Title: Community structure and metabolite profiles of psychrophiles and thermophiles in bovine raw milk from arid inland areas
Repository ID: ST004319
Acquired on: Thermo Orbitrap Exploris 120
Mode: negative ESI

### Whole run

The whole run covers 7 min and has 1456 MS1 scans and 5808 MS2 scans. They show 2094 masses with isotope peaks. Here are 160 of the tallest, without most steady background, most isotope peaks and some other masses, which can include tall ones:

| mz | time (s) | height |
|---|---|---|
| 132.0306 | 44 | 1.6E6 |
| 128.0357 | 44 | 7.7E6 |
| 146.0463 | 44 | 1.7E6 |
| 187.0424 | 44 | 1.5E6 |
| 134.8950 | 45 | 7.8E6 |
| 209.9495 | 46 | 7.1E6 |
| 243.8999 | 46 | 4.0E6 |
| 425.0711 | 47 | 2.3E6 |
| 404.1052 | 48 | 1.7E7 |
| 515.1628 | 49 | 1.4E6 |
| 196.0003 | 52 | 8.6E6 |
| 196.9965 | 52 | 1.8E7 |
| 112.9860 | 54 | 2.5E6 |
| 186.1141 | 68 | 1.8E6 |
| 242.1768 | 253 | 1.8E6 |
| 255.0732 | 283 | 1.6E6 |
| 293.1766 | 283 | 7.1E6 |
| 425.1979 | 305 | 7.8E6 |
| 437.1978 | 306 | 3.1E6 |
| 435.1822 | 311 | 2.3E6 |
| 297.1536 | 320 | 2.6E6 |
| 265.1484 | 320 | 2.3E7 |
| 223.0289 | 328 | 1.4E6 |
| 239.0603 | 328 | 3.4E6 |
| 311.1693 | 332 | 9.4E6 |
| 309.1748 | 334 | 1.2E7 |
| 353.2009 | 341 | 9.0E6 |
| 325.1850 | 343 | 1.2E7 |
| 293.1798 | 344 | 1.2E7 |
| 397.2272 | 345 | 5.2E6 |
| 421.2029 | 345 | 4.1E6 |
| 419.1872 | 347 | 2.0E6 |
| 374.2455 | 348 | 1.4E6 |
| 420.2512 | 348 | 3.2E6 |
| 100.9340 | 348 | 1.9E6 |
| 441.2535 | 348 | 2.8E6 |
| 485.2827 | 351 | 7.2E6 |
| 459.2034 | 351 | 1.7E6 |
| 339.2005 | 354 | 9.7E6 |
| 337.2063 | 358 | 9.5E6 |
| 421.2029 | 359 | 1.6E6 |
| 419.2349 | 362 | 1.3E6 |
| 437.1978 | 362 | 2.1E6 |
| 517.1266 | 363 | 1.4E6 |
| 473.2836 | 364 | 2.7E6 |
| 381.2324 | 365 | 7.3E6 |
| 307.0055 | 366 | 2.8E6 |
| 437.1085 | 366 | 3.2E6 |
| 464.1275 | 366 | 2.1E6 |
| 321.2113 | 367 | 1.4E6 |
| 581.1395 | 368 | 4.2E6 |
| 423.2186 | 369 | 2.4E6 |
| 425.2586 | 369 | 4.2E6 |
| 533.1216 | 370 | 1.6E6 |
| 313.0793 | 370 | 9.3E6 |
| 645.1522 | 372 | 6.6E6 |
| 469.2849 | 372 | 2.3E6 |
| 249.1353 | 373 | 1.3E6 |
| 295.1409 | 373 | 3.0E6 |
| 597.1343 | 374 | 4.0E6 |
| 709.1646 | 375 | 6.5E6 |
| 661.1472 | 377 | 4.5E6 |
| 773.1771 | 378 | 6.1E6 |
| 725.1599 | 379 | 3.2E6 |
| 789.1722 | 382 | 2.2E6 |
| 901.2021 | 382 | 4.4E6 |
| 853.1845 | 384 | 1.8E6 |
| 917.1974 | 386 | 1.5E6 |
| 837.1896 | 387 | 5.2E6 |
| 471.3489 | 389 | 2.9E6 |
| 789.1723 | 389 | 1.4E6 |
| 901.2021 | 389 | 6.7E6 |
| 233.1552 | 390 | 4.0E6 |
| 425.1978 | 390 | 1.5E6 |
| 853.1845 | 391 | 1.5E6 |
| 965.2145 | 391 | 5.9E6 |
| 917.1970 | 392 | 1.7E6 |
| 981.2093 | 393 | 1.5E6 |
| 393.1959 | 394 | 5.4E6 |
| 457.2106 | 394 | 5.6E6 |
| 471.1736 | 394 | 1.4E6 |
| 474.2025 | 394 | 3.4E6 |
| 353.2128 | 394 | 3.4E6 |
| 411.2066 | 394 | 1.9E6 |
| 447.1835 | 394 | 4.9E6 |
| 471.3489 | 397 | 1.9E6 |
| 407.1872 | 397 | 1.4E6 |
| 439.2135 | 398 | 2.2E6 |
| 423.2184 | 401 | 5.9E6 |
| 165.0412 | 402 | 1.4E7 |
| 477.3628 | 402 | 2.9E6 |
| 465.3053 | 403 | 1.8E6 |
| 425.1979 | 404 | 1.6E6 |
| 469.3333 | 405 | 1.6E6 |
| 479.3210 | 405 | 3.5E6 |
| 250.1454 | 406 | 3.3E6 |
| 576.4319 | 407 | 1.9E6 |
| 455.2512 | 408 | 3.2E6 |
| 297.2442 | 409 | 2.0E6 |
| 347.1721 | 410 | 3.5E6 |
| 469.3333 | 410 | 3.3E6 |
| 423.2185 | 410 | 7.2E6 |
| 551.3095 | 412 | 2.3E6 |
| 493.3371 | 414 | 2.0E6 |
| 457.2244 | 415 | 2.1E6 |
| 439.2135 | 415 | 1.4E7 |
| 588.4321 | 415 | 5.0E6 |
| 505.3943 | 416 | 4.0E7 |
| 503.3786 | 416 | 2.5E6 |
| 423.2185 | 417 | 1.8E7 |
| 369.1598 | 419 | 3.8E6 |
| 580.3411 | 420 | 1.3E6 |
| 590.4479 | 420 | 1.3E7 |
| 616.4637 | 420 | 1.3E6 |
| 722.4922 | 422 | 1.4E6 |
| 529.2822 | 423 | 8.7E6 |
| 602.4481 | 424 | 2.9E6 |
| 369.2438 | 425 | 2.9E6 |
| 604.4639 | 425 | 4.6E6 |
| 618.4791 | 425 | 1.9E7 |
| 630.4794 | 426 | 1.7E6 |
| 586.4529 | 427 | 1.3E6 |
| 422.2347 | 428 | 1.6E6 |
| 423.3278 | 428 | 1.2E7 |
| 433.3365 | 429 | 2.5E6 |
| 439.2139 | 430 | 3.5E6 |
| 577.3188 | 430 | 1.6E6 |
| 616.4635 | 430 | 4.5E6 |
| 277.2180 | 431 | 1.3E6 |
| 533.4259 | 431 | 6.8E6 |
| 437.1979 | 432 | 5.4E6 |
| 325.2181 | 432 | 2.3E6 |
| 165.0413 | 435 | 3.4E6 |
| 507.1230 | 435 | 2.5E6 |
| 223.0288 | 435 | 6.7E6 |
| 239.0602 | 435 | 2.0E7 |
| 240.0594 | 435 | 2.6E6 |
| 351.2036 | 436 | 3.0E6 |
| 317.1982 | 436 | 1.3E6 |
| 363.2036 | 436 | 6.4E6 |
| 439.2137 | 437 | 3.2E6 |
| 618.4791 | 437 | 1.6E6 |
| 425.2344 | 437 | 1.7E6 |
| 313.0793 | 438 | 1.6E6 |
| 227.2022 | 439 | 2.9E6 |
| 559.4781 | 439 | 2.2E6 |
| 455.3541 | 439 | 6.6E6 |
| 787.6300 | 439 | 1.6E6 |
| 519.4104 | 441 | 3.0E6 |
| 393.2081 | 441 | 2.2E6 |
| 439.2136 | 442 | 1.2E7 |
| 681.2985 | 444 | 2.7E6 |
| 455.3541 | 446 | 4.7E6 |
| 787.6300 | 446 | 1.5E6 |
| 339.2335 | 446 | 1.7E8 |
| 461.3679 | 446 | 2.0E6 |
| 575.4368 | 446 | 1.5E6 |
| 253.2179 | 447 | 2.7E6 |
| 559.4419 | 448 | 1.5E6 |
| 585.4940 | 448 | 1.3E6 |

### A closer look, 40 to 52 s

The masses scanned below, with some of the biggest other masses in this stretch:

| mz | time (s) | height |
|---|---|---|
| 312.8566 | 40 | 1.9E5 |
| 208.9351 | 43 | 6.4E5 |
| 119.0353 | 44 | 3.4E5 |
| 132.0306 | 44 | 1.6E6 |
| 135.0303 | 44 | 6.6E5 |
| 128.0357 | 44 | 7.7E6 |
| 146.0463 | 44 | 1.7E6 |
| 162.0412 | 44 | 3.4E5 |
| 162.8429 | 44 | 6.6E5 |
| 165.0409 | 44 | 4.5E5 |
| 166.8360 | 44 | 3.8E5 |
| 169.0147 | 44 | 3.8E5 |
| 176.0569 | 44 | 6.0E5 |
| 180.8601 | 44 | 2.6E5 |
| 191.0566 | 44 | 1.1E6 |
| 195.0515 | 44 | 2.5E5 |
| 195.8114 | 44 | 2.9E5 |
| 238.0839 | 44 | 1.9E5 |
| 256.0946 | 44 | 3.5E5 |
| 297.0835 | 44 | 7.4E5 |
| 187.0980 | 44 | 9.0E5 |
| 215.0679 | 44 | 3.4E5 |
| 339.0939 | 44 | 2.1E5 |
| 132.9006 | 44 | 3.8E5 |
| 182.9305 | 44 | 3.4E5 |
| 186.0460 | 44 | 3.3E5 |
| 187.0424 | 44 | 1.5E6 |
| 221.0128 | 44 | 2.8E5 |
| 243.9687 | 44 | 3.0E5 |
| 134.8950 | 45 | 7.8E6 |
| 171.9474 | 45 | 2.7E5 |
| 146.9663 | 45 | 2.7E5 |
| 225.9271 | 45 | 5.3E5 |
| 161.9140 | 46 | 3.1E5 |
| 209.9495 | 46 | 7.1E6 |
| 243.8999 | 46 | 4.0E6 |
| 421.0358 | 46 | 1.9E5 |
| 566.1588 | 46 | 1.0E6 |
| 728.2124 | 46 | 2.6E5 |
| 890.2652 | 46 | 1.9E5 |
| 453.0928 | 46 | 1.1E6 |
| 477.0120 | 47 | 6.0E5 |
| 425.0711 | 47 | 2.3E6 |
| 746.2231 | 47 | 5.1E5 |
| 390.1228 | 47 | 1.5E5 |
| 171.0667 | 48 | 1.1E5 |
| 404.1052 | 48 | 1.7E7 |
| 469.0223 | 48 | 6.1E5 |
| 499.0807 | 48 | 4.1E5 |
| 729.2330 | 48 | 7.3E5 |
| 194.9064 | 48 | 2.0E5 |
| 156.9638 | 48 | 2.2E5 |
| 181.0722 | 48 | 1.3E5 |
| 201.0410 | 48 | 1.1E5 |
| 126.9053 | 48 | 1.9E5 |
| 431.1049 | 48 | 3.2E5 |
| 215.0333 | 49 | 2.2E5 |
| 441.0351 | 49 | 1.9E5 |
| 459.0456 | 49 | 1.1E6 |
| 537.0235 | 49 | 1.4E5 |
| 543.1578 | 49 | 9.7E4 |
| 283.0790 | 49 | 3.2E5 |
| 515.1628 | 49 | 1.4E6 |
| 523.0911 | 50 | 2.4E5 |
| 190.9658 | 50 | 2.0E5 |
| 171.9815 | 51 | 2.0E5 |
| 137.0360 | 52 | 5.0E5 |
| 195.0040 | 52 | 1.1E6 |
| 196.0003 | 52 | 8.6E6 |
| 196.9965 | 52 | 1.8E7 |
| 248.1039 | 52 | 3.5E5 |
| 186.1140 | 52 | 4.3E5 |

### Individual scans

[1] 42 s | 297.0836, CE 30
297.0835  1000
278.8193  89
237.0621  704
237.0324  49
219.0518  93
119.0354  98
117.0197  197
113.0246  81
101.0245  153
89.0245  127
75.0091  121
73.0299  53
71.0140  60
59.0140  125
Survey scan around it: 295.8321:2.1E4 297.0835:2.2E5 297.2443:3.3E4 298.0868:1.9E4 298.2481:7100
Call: Composition C10H17O10-; not identified further. Estimated probability 0.99.
Assigned peaks: 297.0835: precursor; 237.0621: C8H13O8-; 219.0518: C8H11O7-; 119.0354: C4H7O4-; 117.0197: C4H5O4-; 113.0246: C5H5O3-; 101.0245: C4H5O3-; 89.0245: C3H5O3-; 75.0091: C2H3O3-; 73.0299: C3H5O2-; 71.0140: C3H3O2-; 59.0140: C2H3O2-

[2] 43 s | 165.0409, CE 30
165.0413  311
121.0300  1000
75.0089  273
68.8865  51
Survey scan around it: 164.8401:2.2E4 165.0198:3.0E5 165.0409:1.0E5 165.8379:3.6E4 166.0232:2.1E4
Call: Ion formula probably C5H9O6-. The spectrum may be mixed.

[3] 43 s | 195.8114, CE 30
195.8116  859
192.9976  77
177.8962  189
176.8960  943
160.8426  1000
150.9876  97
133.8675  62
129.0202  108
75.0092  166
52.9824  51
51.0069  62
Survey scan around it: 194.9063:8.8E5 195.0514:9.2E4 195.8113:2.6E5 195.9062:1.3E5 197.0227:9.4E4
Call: Reads as inorganic or metal-containing ion. Estimated probability 0.80.

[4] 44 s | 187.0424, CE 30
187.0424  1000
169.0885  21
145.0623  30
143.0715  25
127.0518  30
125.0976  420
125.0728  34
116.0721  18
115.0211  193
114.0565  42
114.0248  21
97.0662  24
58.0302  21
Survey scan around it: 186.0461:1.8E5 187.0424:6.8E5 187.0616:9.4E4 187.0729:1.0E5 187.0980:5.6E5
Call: Formula: undetermined. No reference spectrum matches. The spectrum may be mixed.

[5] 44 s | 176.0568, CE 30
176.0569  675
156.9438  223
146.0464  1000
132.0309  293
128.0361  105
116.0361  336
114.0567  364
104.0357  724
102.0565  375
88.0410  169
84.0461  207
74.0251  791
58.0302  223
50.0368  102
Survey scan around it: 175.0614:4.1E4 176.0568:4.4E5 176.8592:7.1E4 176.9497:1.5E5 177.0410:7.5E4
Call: Composition C6H10NO5-; not identified further. Estimated probability 1.00. Class: Carboxylic acids and derivatives.
Assigned peaks: 176.0569: precursor; 146.0464: C5H8NO4-; 132.0309: C4H6NO4-; 128.0361: C5H6NO3-; 116.0361: C4H6NO3-; 114.0567: C5H8NO2-; 104.0357: C3H6NO3-; 102.0565: C4H8NO2-; 88.0410: C3H6NO2-; 84.0461: C4H6NO-; 74.0251: C2H4NO2-; 58.0302: C2H4NO-

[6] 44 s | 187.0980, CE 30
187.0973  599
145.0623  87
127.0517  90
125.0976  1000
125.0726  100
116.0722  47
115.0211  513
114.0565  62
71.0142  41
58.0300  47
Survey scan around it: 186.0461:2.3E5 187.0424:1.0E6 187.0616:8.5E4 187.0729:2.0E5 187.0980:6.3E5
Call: Likely formula C9H16O4 ([M-H]-, ion C9H15O4-). Estimated probability 0.84. The spectrum may be mixed.
Possible structures for C9H16O4 [M-H]- (probability): 0.22 Azelaic acid, O=C(O)CCCCCCCC(=O)O; 0.78 none of these
Assigned peaks: 187.0973: precursor; 125.0976: C8H13O-; 71.0142: C3H3O2-

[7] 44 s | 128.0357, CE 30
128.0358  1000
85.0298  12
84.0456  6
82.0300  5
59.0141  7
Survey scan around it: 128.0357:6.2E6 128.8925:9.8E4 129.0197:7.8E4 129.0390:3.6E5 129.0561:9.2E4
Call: Composition C5H6NO3-; not identified further. Estimated probability 1.00.
Assigned peaks: 128.0358: precursor; 85.0298: C4H5O2-; 84.0456: C4H6NO-; 82.0300: C4H4NO-; 59.0141: C2H3O2-

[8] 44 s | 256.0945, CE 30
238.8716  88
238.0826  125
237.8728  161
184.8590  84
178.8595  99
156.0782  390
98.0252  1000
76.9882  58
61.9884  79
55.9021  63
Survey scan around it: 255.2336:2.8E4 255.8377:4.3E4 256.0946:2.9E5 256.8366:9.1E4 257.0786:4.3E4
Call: Likely formula C10H15N3O5 ([M-H]-, ion C10H14N3O5-). Estimated probability 0.72.
Assigned peaks: 156.0782: C6H10N3O2-; 98.0252: C4H4NO2-

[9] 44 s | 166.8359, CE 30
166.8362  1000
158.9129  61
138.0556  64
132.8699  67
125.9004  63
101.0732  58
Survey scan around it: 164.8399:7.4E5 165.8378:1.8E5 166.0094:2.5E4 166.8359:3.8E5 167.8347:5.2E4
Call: Reads as inorganic or metal-containing ion. Estimated probability 0.65.

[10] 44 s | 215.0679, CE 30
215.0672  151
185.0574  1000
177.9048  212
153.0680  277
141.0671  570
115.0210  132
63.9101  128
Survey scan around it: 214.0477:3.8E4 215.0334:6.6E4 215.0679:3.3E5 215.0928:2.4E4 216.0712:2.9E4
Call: Likely formula C8H12N2O5 ([M-H]-, ion C8H11N2O5-). Estimated probability 0.83. Class: Carboxylic acids and derivatives.
Possible structures for C8H12N2O5 [M-H]- (probability): 0.20 O=C1CCC(C(=O)NC(CO)C(=O)O)N1; 0.80 none of these
Assigned peaks: 215.0672: precursor; 185.0574: C7H9N2O4-; 153.0680: C7H9N2O2-; 141.0671: C6H9N2O2-

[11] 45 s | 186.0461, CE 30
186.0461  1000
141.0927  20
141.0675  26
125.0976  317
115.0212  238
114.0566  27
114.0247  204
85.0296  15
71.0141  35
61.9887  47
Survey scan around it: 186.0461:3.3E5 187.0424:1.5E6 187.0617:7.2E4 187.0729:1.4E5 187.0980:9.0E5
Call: Formula: undetermined. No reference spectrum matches.

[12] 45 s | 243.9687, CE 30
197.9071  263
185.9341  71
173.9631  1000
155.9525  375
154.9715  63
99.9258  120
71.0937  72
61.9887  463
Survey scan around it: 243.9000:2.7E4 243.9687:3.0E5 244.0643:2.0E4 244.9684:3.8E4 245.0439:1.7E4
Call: Reads as inorganic or metal-containing ion. Estimated probability 0.80.

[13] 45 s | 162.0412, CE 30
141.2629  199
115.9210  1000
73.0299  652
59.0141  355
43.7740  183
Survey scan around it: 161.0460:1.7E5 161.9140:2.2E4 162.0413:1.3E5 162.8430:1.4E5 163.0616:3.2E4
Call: Composition C5H8NO5-; not identified further. Some main peaks are unassigned, so the spectrum may be mixed.

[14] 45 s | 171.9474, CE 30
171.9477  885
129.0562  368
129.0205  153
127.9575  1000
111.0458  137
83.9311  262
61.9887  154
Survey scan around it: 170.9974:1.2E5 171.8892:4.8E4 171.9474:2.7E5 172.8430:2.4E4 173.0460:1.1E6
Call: Precursor loses CO2 to 127.9575. Formula: undetermined. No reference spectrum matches.

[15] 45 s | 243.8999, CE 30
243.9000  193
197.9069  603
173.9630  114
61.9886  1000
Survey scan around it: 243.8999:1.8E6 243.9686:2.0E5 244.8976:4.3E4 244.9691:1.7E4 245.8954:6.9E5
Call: Reads as inorganic or metal-containing ion. Estimated probability 0.65.

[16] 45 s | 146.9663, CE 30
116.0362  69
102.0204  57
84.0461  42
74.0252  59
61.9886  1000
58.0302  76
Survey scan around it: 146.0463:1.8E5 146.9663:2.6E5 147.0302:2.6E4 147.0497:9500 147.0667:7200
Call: Formula: undetermined. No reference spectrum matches.

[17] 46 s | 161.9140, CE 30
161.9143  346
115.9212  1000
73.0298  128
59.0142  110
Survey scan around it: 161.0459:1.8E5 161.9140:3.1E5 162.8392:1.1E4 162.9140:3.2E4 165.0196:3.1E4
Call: Reads as inorganic or metal-containing ion. Estimated probability 0.80.

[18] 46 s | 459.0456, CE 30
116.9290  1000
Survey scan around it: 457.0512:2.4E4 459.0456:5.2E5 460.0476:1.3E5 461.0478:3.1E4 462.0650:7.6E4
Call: Reads as inorganic or metal-containing ion. Estimated probability 0.65.

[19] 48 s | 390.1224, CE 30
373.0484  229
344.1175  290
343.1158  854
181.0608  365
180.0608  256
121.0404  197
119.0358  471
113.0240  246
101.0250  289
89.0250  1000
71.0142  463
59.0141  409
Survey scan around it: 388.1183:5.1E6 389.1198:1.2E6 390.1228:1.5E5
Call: Formula: undetermined. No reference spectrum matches.

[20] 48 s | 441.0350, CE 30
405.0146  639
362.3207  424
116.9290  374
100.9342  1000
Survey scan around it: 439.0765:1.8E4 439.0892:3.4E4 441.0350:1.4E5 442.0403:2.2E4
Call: Reads as inorganic or metal-containing ion. A better scan would help confirm this. Estimated probability 0.78.

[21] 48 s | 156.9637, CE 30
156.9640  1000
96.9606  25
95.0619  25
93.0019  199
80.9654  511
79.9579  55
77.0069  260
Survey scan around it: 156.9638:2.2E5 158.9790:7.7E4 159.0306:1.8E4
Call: [M-H]- of C2H6O4S2; best candidate, uncertain: 1-hydroxy-2-sulfosulfanylethane, O=S(=O)(O)SCCO. Estimated probability 0.67. Class: Organic sulfuric acids and derivatives.
Possible structures for C2H6O4S2 [M-H]- (probability): 0.67 1-hydroxy-2-sulfosulfanylethane, O=S(=O)(O)SCCO; 0.06 sulfosulfanyloxyethane, CCOSS(=O)(=O)O; 0.27 none of these
Assigned peaks: 156.9640: precursor; 96.9606: HO4S-; 93.0019: C2H5O2S-; 80.9654: HO3S-; 77.0069: C2H5OS-

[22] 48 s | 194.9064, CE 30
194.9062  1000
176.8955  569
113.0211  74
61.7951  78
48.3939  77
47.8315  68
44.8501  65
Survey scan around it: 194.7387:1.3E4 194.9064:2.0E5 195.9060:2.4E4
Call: Reads as inorganic or metal-containing ion. A better scan would help confirm this. Estimated probability 0.78.

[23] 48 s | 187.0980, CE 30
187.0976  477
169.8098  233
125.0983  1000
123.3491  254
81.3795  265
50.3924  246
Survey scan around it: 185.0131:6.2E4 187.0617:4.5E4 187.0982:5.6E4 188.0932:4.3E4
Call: Likely formula C9H16O4 ([M-H]-, ion C9H15O4-). A better scan would help confirm this. Estimated probability 0.89.
Possible structures for C9H16O4 [M-H]- (probability): 0.47 Azelaic acid, O=C(O)CCCCCCCC(=O)O; 0.53 none of these
Assigned peaks: 187.0976: precursor; 125.0983: C8H13O-

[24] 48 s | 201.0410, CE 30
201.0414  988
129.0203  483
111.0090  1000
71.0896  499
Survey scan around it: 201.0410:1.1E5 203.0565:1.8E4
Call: Likely formula C8H10O6 ([M-H]-, ion C8H9O6-). Estimated probability 0.79.
Possible structures for C8H10O6 [M-H]- (probability): 0.09 2-ethoxycarbonyl-5-oxooxolane-3-carboxylic acid, CCOC(=O)C1OC(=O)CC1C(=O)O; 0.07 COC(=O)C1C2OC2C(O)C2OC21O; 0.04 CCOC1=C(O)C(C(=O)CO)OC1=O (in silico); 0.80 none of these
Assigned peaks: 201.0414: precursor; 129.0203: C5H5O4-; 111.0090: C5H3O3-

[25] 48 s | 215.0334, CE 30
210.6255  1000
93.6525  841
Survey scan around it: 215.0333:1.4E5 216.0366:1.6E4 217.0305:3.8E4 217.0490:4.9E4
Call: Ion formula probably C5H12O7P-. A better scan would help confirm this. Some main peaks are unassigned, so the spectrum may be mixed.

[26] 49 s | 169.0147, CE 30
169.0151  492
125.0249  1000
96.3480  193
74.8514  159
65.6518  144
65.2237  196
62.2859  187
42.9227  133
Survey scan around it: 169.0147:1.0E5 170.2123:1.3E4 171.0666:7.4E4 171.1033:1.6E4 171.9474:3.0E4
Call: Likely formula C7H6O5 ([M-H]-, ion C7H5O5-).

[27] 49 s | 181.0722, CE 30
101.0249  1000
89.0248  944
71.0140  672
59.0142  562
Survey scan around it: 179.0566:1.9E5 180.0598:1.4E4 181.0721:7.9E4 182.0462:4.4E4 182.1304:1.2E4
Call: Tentatively Mannitol, OCC(O)C(O)C(O)C(O)CO or a related isomer (C6H14O6, [M-H]-). Estimated probability 0.64. Class: Organooxygen compounds.
Possible structures (probability): 0.49 Mannitol, OCC(O)C(O)C(O)C(O)CO as [M-H]-; 0.08 hexane-1,1,2,4,5,6-hexol, OCC(O)C(O)CC(O)C(O)O as [M-H]-; 0.07 hexane-1,2,3,4,4,5-hexol, CC(O)C(O)(O)C(O)C(O)CO as [M-H]-; 0.04 Erythritol, OCC(O)C(O)CO as [M+CH3COO]-; 0.32 none of these
Assigned peaks: 101.0249: C4H5O3-; 89.0248: C3H5O3-; 71.0140: C3H3O2-; 59.0142: C2H3O2-

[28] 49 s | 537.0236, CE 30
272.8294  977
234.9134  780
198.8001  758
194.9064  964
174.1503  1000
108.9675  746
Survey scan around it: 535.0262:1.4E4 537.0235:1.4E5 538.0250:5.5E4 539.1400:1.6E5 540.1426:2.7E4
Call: Reads as inorganic or metal-containing ion. Estimated probability 0.65.

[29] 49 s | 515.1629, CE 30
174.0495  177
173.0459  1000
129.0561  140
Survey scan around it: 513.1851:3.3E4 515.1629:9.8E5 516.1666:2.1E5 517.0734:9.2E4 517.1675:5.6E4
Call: Precursor ion composition C20H30ClF2N2O9-; no structure assigned.
Assigned peaks: 173.0459: C7H9O5-; 129.0561: C6H9O3-

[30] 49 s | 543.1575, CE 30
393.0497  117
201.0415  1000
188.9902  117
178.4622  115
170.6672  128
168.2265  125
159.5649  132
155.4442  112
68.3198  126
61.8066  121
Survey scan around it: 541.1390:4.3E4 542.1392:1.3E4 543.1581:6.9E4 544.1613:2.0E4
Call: Composition C20H31O17-; not identified further. Estimated probability 0.92.
Assigned peaks: 201.0415: C8H9O6-

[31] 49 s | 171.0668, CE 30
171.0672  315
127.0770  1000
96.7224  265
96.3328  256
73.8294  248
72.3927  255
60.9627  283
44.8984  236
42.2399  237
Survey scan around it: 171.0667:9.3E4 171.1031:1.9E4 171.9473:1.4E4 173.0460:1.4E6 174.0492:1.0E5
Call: Composition C8H11O4-; not identified further. A better scan would help confirm this. Some main peaks are unassigned, so the spectrum may be mixed.

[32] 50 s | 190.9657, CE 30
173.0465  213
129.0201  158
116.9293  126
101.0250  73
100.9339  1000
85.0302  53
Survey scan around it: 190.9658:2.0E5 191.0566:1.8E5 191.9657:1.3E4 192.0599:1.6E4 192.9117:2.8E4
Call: Reads as inorganic or metal-containing ion. A better scan would help confirm this. Estimated probability 0.78.

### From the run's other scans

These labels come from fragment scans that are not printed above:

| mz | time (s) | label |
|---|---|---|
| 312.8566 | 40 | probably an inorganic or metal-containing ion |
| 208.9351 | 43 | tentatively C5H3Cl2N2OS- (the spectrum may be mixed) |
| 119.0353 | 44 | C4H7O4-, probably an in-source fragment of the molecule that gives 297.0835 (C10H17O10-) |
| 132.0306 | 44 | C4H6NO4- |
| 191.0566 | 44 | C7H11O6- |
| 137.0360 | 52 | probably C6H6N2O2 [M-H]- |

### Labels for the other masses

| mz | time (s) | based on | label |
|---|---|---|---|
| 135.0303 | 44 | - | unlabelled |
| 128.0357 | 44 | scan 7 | C5H6NO3- |
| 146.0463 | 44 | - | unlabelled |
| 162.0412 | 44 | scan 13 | probably C5H8NO5- (the spectrum may be mixed) |
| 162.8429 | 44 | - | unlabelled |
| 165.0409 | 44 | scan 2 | tentatively C5H9O6- (the spectrum may be mixed) |
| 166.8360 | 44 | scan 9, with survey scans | probably an isotope peak of 164.8398 |
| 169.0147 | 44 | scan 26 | probably C7H6O5 [M-H]- |
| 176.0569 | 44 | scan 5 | C6H10NO5- |
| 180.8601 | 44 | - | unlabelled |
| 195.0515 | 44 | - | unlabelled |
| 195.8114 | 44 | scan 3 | probably an inorganic or metal-containing ion |
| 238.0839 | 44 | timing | probably [M-H-H2O]- of the molecule that gives 256.0946 (C10H15N3O5) |
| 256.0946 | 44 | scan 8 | probably C10H15N3O5 [M-H]- |
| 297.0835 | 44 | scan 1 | C10H17O10- |
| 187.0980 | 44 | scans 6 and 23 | probably C9H16O4 [M-H]- (the spectrum may be mixed) |
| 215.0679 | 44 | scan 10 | probably C8H12N2O5 [M-H]- |
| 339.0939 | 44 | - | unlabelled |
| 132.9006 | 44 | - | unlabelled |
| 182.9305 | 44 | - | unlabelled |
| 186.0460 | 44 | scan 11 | unlabelled |
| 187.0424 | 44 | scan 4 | unlabelled |
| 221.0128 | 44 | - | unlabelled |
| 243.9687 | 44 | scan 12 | probably an inorganic or metal-containing ion |
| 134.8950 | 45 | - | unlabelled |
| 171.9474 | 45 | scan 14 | unlabelled |
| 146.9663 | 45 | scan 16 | unlabelled |
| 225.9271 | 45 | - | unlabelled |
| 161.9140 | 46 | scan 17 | probably an inorganic or metal-containing ion |
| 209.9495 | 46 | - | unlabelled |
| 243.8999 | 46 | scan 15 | probably an inorganic or metal-containing ion |
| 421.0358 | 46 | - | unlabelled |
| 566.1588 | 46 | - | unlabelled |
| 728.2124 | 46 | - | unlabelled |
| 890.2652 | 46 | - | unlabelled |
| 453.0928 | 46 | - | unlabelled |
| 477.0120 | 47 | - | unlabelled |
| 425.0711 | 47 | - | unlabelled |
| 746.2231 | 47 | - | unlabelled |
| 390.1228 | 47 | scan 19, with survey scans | probably an isotope peak of 387.1151 |
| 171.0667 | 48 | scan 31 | probably C8H11O4- (the spectrum may be mixed) |
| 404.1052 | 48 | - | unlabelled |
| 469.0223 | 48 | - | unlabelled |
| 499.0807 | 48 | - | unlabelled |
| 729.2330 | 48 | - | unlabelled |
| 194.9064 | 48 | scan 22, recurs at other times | probably an inorganic or metal-containing ion (perhaps background, or a peak's tail) |
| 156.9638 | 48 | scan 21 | tentatively 1-hydroxy-2-sulfosulfanylethane, C2H6O4S2 [M-H]- |
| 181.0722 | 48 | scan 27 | tentatively Mannitol or an isomer, C6H14O6 [M-H]- |
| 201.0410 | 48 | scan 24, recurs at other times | probably C8H10O6 [M-H]- (perhaps background, or a peak's tail) |
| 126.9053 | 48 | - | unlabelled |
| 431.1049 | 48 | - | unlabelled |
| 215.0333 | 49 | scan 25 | tentatively C5H12O7P- (the spectrum may be mixed) |
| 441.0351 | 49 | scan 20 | probably an inorganic or metal-containing ion |
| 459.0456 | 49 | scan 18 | probably an inorganic or metal-containing ion |
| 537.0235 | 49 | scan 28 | probably an inorganic or metal-containing ion |
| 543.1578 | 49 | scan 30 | C20H31O17- |
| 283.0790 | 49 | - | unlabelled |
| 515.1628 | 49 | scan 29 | C20H30ClF2N2O9- |
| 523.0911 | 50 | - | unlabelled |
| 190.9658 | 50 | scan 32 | probably an inorganic or metal-containing ion |
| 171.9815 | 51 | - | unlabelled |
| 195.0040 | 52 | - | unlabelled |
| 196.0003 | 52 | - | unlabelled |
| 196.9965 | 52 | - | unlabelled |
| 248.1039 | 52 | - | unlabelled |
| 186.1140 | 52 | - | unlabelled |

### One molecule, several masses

- At 44 s, 2 masses probably come from one molecule, C10H15N3O5: 256.0946 [M-H]- and 238.0839 [M-H-H2O]-.